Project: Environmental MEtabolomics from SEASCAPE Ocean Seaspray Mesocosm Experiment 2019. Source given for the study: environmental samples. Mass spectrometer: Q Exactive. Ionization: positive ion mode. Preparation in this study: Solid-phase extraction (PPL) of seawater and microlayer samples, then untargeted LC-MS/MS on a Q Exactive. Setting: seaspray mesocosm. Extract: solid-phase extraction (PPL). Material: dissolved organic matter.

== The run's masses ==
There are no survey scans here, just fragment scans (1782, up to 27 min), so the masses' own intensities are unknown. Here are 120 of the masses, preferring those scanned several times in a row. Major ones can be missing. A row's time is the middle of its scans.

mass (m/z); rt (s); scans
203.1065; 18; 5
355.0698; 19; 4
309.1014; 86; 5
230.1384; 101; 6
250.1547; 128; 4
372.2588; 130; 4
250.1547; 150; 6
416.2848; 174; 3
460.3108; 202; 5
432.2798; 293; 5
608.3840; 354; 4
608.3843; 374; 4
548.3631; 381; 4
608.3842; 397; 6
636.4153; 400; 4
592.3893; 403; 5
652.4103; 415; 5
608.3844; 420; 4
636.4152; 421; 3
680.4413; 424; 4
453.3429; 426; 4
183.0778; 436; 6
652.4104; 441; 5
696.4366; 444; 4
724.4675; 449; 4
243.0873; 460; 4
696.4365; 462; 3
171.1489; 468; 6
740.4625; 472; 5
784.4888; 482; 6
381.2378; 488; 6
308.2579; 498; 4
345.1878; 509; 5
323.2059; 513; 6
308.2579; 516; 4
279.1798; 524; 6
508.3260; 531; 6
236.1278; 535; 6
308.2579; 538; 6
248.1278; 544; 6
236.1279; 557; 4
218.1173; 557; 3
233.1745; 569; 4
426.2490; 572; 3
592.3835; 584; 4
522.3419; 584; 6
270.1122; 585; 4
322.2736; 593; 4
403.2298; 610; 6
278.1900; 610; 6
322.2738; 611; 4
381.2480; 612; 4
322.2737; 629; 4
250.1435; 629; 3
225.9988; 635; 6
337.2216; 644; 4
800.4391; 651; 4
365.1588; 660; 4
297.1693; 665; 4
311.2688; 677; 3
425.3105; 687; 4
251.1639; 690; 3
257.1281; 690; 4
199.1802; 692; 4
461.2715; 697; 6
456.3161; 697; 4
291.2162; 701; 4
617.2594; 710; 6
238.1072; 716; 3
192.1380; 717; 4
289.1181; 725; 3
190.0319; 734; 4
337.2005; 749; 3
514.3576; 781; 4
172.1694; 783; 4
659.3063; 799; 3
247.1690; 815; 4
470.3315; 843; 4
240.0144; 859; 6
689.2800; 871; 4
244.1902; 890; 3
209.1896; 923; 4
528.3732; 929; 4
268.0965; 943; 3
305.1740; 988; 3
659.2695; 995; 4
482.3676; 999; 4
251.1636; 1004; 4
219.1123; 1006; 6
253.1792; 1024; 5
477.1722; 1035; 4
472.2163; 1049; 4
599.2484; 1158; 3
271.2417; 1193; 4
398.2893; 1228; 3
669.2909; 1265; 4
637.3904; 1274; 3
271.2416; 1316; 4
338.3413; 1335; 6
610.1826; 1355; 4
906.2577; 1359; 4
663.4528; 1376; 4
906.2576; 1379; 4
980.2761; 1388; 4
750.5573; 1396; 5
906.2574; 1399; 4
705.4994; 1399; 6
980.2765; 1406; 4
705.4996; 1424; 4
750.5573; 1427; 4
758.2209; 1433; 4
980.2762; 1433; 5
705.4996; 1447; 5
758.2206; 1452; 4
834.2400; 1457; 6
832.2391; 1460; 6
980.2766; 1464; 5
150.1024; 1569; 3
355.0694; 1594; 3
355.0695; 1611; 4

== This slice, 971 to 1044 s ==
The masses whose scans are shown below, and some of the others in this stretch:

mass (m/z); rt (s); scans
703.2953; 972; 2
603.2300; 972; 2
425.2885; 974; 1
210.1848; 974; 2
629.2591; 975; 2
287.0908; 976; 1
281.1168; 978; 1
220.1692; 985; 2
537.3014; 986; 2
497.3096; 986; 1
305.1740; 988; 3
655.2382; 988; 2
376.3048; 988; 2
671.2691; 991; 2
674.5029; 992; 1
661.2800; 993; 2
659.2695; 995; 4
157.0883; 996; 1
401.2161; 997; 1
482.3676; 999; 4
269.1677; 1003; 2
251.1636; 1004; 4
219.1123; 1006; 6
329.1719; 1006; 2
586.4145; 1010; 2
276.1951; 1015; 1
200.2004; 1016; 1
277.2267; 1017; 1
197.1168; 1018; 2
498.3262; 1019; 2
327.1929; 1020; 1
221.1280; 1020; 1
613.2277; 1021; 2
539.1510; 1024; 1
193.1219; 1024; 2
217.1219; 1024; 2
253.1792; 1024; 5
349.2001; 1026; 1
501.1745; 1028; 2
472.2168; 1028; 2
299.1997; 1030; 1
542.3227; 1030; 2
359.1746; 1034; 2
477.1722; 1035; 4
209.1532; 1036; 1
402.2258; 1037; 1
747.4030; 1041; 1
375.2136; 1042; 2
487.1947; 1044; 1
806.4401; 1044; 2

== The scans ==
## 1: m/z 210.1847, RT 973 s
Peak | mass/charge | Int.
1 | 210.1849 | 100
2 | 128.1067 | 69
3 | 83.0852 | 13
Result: The ion is C13H24NO+. Confidence 1.00.
Structure candidates for C13H23NO [M+H]+, most likely first: N,N-dicyclohexylformamide, O=CN(C1CCCCC1)C1CCCCC1 22% | N-cyclohexylcyclohexanecarboxamide, O=C(NC1CCCCC1)C1CCCCC1 5% | other 73%
Annotated peaks: 83.0852 C6H11+ | 128.1067 C7H14NO+ loss of C6H10 | 210.1849 C13H24NO+ (precursor)

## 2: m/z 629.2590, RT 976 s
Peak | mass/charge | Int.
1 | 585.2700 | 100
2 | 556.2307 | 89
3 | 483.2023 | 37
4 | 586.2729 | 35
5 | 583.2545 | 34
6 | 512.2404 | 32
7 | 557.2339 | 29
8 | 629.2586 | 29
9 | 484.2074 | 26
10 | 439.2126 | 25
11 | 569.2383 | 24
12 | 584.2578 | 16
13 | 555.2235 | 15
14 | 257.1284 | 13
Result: Ion C34H37N4O8+, likely [M+H]+ of C34H36N4O8; structure open. Confidence 0.98. Class: Tetrapyrroles and derivatives.
Annotated peaks: 257.1284 C15H17N2O2+ | 439.2126 C27H27N4O2+ | 483.2023 C28H27N4O4+ | 484.2074 C25H30N3O7+ | 555.2235 C31H31N4O6+ loss of C3H6O2 | 569.2383 C32H33N4O6+ loss of C2H4O2 | 583.2545 C33H35N4O6+ loss of CH2O2 | 585.2700 C33H37N4O6+ loss of CO2 | 629.2586 C34H37N4O8+ (precursor)

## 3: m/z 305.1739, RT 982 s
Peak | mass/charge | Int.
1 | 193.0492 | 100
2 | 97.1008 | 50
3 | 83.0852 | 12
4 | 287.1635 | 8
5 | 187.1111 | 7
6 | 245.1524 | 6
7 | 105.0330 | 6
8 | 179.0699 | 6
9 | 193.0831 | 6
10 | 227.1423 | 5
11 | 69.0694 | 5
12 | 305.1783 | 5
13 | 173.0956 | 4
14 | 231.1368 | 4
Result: The ion is C18H25O4+. Confidence 0.96.
Annotated peaks: 69.0694 C5H9+ | 83.0852 C6H11+ | 97.1008 C7H13+ | 105.0330 C7H5O+ | 173.0956 C12H13O+ | 179.0699 C10H11O3+ | 187.1111 C13H15O+ | 193.0492 C10H9O4+ | 227.1423 C16H19O+ loss of C2H6O3 | 231.1368 C15H19O2+ loss of C3H6O2 | 245.1524 C16H21O2+ loss of C2H4O2 | 287.1635 C18H23O3+ loss of H2O

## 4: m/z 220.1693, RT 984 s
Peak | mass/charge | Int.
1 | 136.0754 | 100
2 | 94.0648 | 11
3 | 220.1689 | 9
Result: Ion C14H22NO+, likely [M+H]+ of C14H21NO; structure open. Confidence 0.98.
Annotated peaks: 94.0648 C6H8N+ | 136.0754 C8H10NO+ loss of C6H12 | 220.1689 C14H22NO+ (precursor)

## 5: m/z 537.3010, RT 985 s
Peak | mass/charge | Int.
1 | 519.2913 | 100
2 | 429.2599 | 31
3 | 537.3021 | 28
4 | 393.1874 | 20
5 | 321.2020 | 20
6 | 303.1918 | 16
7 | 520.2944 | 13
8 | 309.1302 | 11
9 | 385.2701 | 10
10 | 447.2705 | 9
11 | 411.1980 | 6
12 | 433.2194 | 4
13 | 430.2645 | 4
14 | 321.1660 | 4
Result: Ion C27H46NaO9+, likely [M+Na]+ of C27H46O9; structure open. Confidence 0.99.
Annotated peaks: 303.1918 C17H28NaO3+ | 309.1302 C14H22NaO6+ | 385.2701 C23H38NaO3+ | 393.1874 C19H30NaO7+ | 411.1980 C19H32NaO8+ | 429.2599 C24H38NaO5+ | 433.2194 C22H34NaO7+ | 447.2705 C24H40NaO6+ loss of C3H6O3 | 519.2913 C27H44NaO8+ loss of H2O | 537.3021 C27H46NaO9+ (precursor)

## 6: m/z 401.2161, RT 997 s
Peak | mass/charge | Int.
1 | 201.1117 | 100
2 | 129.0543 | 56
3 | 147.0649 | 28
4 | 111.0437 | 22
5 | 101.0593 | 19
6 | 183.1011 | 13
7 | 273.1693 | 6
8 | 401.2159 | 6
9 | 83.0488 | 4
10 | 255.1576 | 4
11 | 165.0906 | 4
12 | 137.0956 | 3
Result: The ion is C20H33O8+. Confidence 1.00.
Annotated peaks: 83.0488 C5H7O+ | 101.0593 C5H9O2+ | 111.0437 C6H7O2+ | 129.0543 C6H9O3+ | 147.0649 C6H11O4+ | 183.1011 C10H15O3+ | 201.1117 C10H17O4+ | 273.1693 C14H25O5+ | 401.2159 C20H33O8+ (precursor)

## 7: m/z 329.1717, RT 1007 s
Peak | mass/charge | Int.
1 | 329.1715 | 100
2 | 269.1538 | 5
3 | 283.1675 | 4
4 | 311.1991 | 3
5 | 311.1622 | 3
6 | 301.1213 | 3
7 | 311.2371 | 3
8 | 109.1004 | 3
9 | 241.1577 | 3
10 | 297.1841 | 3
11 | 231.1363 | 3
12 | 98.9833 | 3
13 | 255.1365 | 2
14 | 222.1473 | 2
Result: Tentative composition C18H26NaO4+. Confidence 0.58.
Annotated peaks: 109.1004 C8H13+ | 241.1577 C17H21O+ | 269.1538 C18H21O2+ | 311.1622 C18H24NaO3+ loss of H2O | 329.1715 C18H26NaO4+ (precursor)

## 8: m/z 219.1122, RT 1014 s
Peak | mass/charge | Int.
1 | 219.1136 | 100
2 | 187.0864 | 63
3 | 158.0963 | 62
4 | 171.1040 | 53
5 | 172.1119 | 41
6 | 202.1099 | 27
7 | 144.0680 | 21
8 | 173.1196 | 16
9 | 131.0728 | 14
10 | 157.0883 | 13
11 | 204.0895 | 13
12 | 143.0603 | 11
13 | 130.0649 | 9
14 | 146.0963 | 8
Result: Ion C12H15N2O2+, likely [M+H]+ of C12H14N2O2; structure open. Confidence 0.94.
Annotated peaks: 130.0649 C9H8N+ loss of C3H7NO2 | 131.0728 C9H9N+• | 143.0603 C9H7N2+ loss of C3H8O2 | 144.0680 C9H8N2+• | 146.0963 C10H12N+ loss of C2H3NO2 | 157.0883 C11H11N+• | 158.0963 C11H12N+ loss of CH3NO2 | 187.0864 C11H11N2O+ loss of CH4O | 202.1099 C12H14N2O+• | 204.0895 C11H12N2O2+• | 219.1136 C12H15N2O2+ (precursor)

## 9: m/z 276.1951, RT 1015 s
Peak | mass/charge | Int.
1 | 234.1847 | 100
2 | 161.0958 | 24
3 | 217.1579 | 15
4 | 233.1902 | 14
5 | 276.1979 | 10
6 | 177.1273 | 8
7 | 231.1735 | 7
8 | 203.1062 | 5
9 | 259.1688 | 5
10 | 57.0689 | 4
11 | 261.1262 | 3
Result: The ion is C17H26NO2+. Confidence 0.93.
Structure candidates for C17H25NO2 [M+H]+, most likely first: CC(C)(C)c1cc(C2CC(=O)N2)cc(C(C)(C)C)c1O (in silico) 10% | 3-(3,5-ditert-butyl-2-hydroxyphenyl)prop-2-enamide, CC(C)(C)c1cc(C=CC(N)=O)c(O)c(C(C)(C)C)c1 3% | other 87%
Annotated peaks: 57.0689 C4H9+ | 161.0958 C11H13O+ | 177.1273 C12H17O+ loss of C5H9NO | 203.1062 C13H15O2+ loss of C4H11N | 217.1579 C15H21O+ loss of C2H5NO | 231.1735 C16H23O+ loss of CH3NO | 233.1902 C16H25O+ loss of HNCO | 234.1847 C15H24NO+ loss of C2H2O | 259.1688 C17H23O2+ loss of NH3 | 276.1979 C17H26NO2+ (precursor)

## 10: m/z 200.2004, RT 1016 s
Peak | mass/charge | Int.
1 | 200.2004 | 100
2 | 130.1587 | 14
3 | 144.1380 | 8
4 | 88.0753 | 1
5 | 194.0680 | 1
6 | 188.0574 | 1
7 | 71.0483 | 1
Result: Ion C12H26NO+, likely [M+H]+ of C12H25NO; structure open. Confidence 0.99.
Structure candidates for C12H25NO [M+H]+, most likely first: N,N-dibutylbutanamide, CCCCN(CCCC)C(=O)CCC 28% | N,N-dibutyl-2-methylpropanamide, CCCCN(CCCC)C(=O)C(C)C 14% | other 58%
Annotated peaks: 88.0753 C4H10NO+ | 130.1587 C8H20N+ loss of C4H6O | 144.1380 C8H18NO+ loss of C4H8 | 200.2004 C12H26NO+ (precursor)

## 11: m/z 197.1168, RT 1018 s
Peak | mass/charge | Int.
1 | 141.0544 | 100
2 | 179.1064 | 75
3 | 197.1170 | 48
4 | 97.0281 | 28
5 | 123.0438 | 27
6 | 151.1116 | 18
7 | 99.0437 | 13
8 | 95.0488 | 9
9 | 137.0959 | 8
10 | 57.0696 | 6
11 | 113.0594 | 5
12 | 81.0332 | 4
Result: The ion is C11H17O3+. Confidence 1.00.
Annotated peaks: 57.0696 C4H9+ | 95.0488 C6H7O+ | 97.0281 C5H5O2+ | 99.0437 C5H7O2+ loss of C6H10O | 113.0594 C6H9O2+ loss of C5H8O | 123.0438 C7H7O2+ loss of C4H10O | 137.0959 C9H13O+ loss of C2H4O2 | 141.0544 C7H9O3+ loss of C4H8 | 151.1116 C10H15O+ loss of CH2O2 | 179.1064 C11H15O2+ loss of H2O | 197.1170 C11H17O3+ (precursor)

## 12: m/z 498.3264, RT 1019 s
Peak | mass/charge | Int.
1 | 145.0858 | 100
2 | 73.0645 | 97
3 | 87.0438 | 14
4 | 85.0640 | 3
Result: Ion C23H48NO10+, likely [M+NH4]+ of C23H44O10; structure open. Confidence 0.91. Class: Carboxylic acids and derivatives.
Annotated peaks: 73.0645 C4H9O+ | 87.0438 C4H7O2+ | 145.0858 C7H13O3+

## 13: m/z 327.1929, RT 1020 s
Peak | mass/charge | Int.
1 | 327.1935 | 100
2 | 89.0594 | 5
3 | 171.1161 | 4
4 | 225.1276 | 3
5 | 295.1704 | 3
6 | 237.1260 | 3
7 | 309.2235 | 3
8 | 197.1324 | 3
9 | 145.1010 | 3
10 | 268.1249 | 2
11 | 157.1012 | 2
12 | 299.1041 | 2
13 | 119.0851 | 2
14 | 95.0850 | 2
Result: Tentative composition C19H28NaO3+. Another ion of the same compound would help confirm this. Confidence 0.71.
Annotated peaks: 95.0850 C7H11+ | 119.0851 C9H11+ | 145.1010 C11H13+ | 157.1012 C12H13+ | 171.1161 C13H15+ | 197.1324 C15H17+ | 225.1276 C16H17O+ | 327.1935 C19H28NaO3+ (precursor)

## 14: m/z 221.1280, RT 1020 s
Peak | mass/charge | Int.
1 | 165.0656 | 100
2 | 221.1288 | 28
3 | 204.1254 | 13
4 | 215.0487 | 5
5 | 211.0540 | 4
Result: The ion is C12H17N2O2+. Confidence 0.91.
Structure candidates for C12H16N2O2 [M+H]+, most likely first: 2,2,4-trimethyl-6-nitro-3,4-dihydro-1H-quinoline, CC1CC(C)(C)Nc2ccc([N+](=O)[O-])cc21 13% | other 87%
Annotated peaks: 165.0656 C8H9N2O2+ loss of C4H8 | 204.1254 C12H16N2O+• | 221.1288 C12H17N2O2+ (precursor)

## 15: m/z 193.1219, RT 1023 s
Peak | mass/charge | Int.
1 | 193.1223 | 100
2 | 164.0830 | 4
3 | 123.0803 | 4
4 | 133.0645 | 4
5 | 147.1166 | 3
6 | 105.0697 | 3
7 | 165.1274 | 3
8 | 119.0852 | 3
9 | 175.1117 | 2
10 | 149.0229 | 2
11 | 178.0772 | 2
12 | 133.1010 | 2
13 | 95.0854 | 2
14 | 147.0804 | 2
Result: The ion is C12H17O2+. Confidence 0.99.
Annotated peaks: 95.0854 C7H11+ loss of C5H6O2 | 105.0697 C8H9+ loss of C4H8O2 | 119.0852 C9H11+ loss of C3H6O2 | 123.0803 C8H11O+ loss of C4H6O | 133.0645 C9H9O+ loss of C3H8O | 133.1010 C10H13+ loss of C2H4O2 | 147.0804 C10H11O+ loss of C2H6O | 147.1166 C11H15+ loss of CH2O2 | 164.0830 C10H12O2+• | 165.1274 C11H17O+ loss of CO | 175.1117 C12H15O+ loss of H2O | 193.1223 C12H17O2+ (precursor)

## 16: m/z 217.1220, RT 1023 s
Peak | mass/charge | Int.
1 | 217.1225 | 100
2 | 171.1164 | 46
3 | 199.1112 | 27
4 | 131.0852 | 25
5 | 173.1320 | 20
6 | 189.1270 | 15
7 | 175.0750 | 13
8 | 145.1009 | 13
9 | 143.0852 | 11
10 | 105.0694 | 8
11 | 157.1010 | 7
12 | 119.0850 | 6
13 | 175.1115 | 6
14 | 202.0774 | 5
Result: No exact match. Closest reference: parthenolide, C=C1C(=O)OC2C1CCC(C)=CCCC1(C)OC21 ([M+H-H2O]+ 231.1380), shifted by -14.0157 (-CH2). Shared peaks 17, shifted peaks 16. That gives C14H17O2+. The link is tentative.
Annotated peaks: 105.0694 C8H9+ | 119.0850 C9H11+ loss of C5H6O2 | 131.0852 C10H11+ loss of C4H6O2 | 143.0852 C11H11+ loss of C3H6O2 | 145.1009 C11H13+ loss of C3H4O2 | 157.1010 C12H13+ loss of C2H4O2 | 171.1164 C13H15+ loss of CH2O2 | 173.1320 C13H17+ loss of CO2 | 175.0750 C11H11O2+ loss of C3H6 | 175.1115 C12H15O+ loss of C2H2O | 189.1270 C13H17O+ loss of CO | 199.1112 C14H15O+ loss of H2O | 217.1225 C14H17O2+ (precursor)

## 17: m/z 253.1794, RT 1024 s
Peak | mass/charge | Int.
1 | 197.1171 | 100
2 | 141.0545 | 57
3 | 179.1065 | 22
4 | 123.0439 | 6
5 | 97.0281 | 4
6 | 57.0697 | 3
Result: Ion C15H25O3+, likely [M+H]+ of C15H24O3; structure open. Confidence 0.94.
Structure candidates for C15H24O3 [M+H]+, most likely first: 5,7-ditert-butyl-8-oxabicyclo[3.2.1]octane-3,6-dione, CC(C)(C)C1C(=O)C2(C(C)(C)C)CC(=O)CC1O2 9% | CC(C)(C)CC(=O)C=CC=CC(=O)OC(C)(C)C (in silico) 4% | other 87%
Annotated peaks: 97.0281 C5H5O2+ | 123.0439 C7H7O2+ | 141.0545 C7H9O3+ | 179.1065 C11H15O2+ loss of C4H10O | 197.1171 C11H17O3+ loss of C4H8

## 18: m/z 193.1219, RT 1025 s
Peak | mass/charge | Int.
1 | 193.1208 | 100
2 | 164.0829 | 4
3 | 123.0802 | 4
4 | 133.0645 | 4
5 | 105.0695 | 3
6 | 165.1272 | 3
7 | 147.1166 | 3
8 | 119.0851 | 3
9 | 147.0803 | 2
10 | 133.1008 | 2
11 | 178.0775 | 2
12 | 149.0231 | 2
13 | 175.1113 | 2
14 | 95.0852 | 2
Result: The ion is C12H17O2+. Confidence 0.99.
Annotated peaks: 95.0852 C7H11+ loss of C5H6O2 | 105.0695 C8H9+ loss of C4H8O2 | 119.0851 C9H11+ loss of C3H6O2 | 123.0802 C8H11O+ loss of C4H6O | 133.0645 C9H9O+ loss of C3H8O | 133.1008 C10H13+ loss of C2H4O2 | 147.0803 C10H11O+ loss of C2H6O | 147.1166 C11H15+ loss of CH2O2 | 164.0829 C10H12O2+• | 165.1272 C11H17O+ loss of CO | 175.1113 C12H15O+ loss of H2O | 193.1208 C12H17O2+ (precursor)

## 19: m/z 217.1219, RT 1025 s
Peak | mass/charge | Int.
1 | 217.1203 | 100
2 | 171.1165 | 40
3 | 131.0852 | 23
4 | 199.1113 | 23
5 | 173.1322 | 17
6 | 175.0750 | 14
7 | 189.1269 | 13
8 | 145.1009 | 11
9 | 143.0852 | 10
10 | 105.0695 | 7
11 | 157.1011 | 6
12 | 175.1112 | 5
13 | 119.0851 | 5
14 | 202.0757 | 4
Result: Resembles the [M+H-H2O]+ spectrum of parthenolide (C=C1C(=O)OC2C1CCC(C)=CCCC1(C)OC21, m/z 231.1380); the precursor differs by -CH2. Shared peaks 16, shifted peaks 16. Ion formula C14H17O2+. The formula is firmer than the structure.
Annotated peaks: 105.0695 C8H9+ | 119.0851 C9H11+ loss of C5H6O2 | 131.0852 C10H11+ loss of C4H6O2 | 143.0852 C11H11+ loss of C3H6O2 | 145.1009 C11H13+ loss of C3H4O2 | 157.1011 C12H13+ loss of C2H4O2 | 171.1165 C13H15+ loss of CH2O2 | 173.1322 C13H17+ loss of CO2 | 175.0750 C11H11O2+ loss of C3H6 | 175.1112 C12H15O+ loss of C2H2O | 189.1269 C13H17O+ loss of CO | 199.1113 C14H15O+ loss of H2O | 217.1203 C14H17O2+ (precursor)

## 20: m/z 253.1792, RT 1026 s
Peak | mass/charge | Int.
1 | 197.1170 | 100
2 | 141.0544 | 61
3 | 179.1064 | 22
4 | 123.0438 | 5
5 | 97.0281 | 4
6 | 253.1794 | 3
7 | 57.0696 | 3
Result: Ion C15H25O3+, likely [M+H]+ of C15H24O3; structure open. Confidence 0.94.
Structure candidates for C15H24O3 [M+H]+, most likely first: 5,7-ditert-butyl-8-oxabicyclo[3.2.1]octane-3,6-dione, CC(C)(C)C1C(=O)C2(C(C)(C)C)CC(=O)CC1O2 9% | CC(C)(C)CC(=O)C=CC=CC(=O)OC(C)(C)C (in silico) 4% | other 87%
Annotated peaks: 97.0281 C5H5O2+ | 123.0438 C7H7O2+ | 141.0544 C7H9O3+ | 179.1064 C11H15O2+ loss of C4H10O | 197.1170 C11H17O3+ loss of C4H8 | 253.1794 C15H25O3+ (precursor)

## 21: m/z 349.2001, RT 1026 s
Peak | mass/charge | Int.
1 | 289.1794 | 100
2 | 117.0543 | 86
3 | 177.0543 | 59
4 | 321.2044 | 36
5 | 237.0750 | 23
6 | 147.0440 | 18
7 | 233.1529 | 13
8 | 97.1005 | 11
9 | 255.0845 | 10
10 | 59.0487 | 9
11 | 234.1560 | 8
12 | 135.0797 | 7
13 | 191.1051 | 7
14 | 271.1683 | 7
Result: The ion is C20H29O5+. Confidence 0.99.
Annotated peaks: 59.0487 C3H7O+ | 97.1005 C7H13+ | 117.0543 C5H9O3+ | 135.0797 C9H11O+ | 147.0440 C9H7O2+ | 177.0543 C10H9O3+ | 233.1529 C15H21O2+ | 237.0750 C12H13O5+ | 271.1683 C18H23O2+ loss of C2H6O3 | 289.1794 C18H25O3+ loss of C2H4O2

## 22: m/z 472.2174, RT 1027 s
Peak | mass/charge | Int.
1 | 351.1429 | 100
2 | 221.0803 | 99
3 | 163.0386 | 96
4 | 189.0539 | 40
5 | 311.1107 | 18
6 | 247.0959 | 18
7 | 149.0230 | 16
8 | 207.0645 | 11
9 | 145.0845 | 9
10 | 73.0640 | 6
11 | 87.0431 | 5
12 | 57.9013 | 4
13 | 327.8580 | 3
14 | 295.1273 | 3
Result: Ion C22H34NO10+, likely [M+NH4]+ of C22H30O10; structure open. Confidence 0.99.
Annotated peaks: 73.0640 C4H9O+ | 87.0431 C4H7O2+ | 149.0230 C8H5O3+ | 163.0386 C9H7O3+ | 189.0539 C11H9O3+ | 207.0645 C11H11O4+ | 221.0803 C12H13O4+ | 247.0959 C14H15O4+ | 351.1429 C18H23O7+

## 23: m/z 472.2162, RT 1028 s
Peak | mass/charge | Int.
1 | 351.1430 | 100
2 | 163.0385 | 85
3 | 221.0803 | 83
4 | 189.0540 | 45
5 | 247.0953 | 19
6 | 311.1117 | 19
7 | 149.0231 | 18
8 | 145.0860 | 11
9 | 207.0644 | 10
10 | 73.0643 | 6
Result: Ion C22H34NO10+, likely [M+NH4]+ of C22H30O10; structure open. Confidence 0.99.
Annotated peaks: 73.0643 C4H9O+ | 145.0860 C7H13O3+ | 149.0231 C8H5O3+ | 163.0385 C9H7O3+ | 189.0540 C11H9O3+ | 207.0644 C11H11O4+ | 221.0803 C12H13O4+ | 247.0953 C14H15O4+ | 311.1117 C15H19O7+ | 351.1430 C18H23O7+

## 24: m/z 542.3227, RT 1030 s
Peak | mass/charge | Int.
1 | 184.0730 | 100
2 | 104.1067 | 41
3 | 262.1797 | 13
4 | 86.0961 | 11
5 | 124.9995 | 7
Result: Level 3: LPC 20:5 | C28H48NO7P | [M+H]+. Double-bond position and branching are not determined.
Annotated peaks: 86.0961 C5H12N+ | 104.1067 C5H14NO+ | 124.9995 C2H6O4P+ | 184.0730 C5H15NO4P+ | 262.1797 C16H24NO2+

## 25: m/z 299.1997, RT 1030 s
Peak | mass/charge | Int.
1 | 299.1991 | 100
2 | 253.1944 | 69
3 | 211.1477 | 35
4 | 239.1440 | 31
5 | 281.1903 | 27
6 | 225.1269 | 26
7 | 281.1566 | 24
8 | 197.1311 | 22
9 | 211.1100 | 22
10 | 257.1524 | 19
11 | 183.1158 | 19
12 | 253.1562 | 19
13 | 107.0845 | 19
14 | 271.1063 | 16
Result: The ion is C20H27O2+. Confidence 0.95.
Annotated peaks: 107.0845 C8H11+ | 183.1158 C14H15+ | 211.1477 C16H19+ loss of C4H8O2 | 225.1269 C16H17O+ loss of C4H10O | 253.1944 C19H25+ loss of CH2O2 | 257.1524 C17H21O2+ loss of C3H6 | 281.1903 C20H25O+ loss of H2O | 299.1991 C20H27O2+ (precursor)

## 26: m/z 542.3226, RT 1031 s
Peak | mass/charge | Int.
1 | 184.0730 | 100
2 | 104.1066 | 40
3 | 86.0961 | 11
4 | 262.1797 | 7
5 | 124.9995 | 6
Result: Level 3: LPC 20:5 | C28H48NO7P | [M+H]+.
Annotated peaks: 86.0961 C5H12N+ | 104.1066 C5H14NO+ | 124.9995 C2H6O4P+ | 184.0730 C5H15NO4P+ | 262.1797 C16H24NO2+

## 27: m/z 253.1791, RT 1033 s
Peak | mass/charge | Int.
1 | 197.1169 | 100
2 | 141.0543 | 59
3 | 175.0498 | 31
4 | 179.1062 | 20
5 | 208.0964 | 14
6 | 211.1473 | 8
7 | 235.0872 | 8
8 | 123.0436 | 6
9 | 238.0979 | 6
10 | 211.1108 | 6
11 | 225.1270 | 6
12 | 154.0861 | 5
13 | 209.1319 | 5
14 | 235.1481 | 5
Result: Ion C15H25O3+, likely [M+H]+ of C15H24O3; structure open. Confidence 0.93.
Annotated peaks: 123.0436 C7H7O2+ | 141.0543 C7H9O3+ | 179.1062 C11H15O2+ loss of C4H10O | 197.1169 C11H17O3+ loss of C4H8

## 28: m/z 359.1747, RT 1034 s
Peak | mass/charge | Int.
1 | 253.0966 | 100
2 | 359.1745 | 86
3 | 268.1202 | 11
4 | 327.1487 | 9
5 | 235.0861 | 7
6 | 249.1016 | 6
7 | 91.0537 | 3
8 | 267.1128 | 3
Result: Ion C23H23N2O2+, likely [M+H]+ of C23H22N2O2; structure open. Confidence 0.88.
Annotated peaks: 235.0861 C15H11N2O+ | 249.1016 C16H13N2O+ | 253.0966 C15H13N2O2+ | 268.1202 C16H16N2O2+• | 327.1487 C22H19N2O+ loss of CH4O | 359.1745 C23H23N2O2+ (precursor)

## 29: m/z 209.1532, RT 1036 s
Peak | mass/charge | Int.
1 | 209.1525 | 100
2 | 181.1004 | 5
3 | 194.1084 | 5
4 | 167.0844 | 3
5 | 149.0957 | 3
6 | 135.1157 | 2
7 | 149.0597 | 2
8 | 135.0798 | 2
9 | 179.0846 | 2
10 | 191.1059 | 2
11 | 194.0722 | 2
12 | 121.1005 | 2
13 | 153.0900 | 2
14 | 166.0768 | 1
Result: The ion is C13H21O2+.

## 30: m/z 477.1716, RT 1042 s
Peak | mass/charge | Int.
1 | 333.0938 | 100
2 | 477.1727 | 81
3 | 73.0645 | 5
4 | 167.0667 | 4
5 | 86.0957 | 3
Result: The ion is C22H30NaO10+. Confidence 0.97.
Annotated peaks: 73.0645 C4H9O+ | 333.0938 C15H18NaO7+ | 477.1727 C22H30NaO10+ (precursor)

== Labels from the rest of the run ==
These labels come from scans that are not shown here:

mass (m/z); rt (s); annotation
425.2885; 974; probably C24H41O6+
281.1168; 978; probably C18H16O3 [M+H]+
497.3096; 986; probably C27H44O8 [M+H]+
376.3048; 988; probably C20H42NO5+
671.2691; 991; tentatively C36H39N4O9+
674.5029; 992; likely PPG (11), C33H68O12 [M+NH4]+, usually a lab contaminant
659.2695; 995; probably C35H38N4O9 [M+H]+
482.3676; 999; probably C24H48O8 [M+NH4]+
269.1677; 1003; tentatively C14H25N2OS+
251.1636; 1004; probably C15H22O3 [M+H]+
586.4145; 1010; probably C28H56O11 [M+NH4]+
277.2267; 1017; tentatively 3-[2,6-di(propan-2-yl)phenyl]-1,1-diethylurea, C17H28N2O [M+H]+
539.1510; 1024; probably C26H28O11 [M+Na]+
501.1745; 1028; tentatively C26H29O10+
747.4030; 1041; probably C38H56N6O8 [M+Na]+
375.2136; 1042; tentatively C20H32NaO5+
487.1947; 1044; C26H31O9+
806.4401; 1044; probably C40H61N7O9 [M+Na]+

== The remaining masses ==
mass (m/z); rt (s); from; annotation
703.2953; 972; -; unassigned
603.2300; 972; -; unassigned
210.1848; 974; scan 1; C13H24NO+
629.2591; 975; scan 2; probably C34H36N4O8 [M+H]+
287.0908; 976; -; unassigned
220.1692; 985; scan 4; probably C14H21NO [M+H]+
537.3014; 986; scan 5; probably C27H46O9 [M+Na]+
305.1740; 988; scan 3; C18H25O4+
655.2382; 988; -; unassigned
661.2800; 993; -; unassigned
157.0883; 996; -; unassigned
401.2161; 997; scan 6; C20H33O8+
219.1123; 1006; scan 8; probably C12H14N2O2 [M+H]+
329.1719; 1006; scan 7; tentatively C18H26NaO4+
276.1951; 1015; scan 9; C17H26NO2+
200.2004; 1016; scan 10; probably C12H25NO [M+H]+
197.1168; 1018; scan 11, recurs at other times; C11H17O3+ (perhaps background, or a peak's tail)
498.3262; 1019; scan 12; probably C23H44O10 [M+NH4]+
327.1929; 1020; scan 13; tentatively C19H28NaO3+
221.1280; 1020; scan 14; C12H17N2O2+
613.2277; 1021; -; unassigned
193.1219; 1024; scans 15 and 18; C12H17O2+
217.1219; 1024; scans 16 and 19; C14H17O2+
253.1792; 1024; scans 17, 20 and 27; probably C15H24O3 [M+H]+
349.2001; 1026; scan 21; C20H29O5+
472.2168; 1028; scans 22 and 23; probably C22H30O10 [M+NH4]+
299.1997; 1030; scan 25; C20H27O2+
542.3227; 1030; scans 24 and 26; LPC 20:5, C28H48NO7P [M+H]+
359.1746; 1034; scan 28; probably C23H22N2O2 [M+H]+
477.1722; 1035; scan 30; C22H30NaO10+
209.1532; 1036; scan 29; probably C13H21O2+
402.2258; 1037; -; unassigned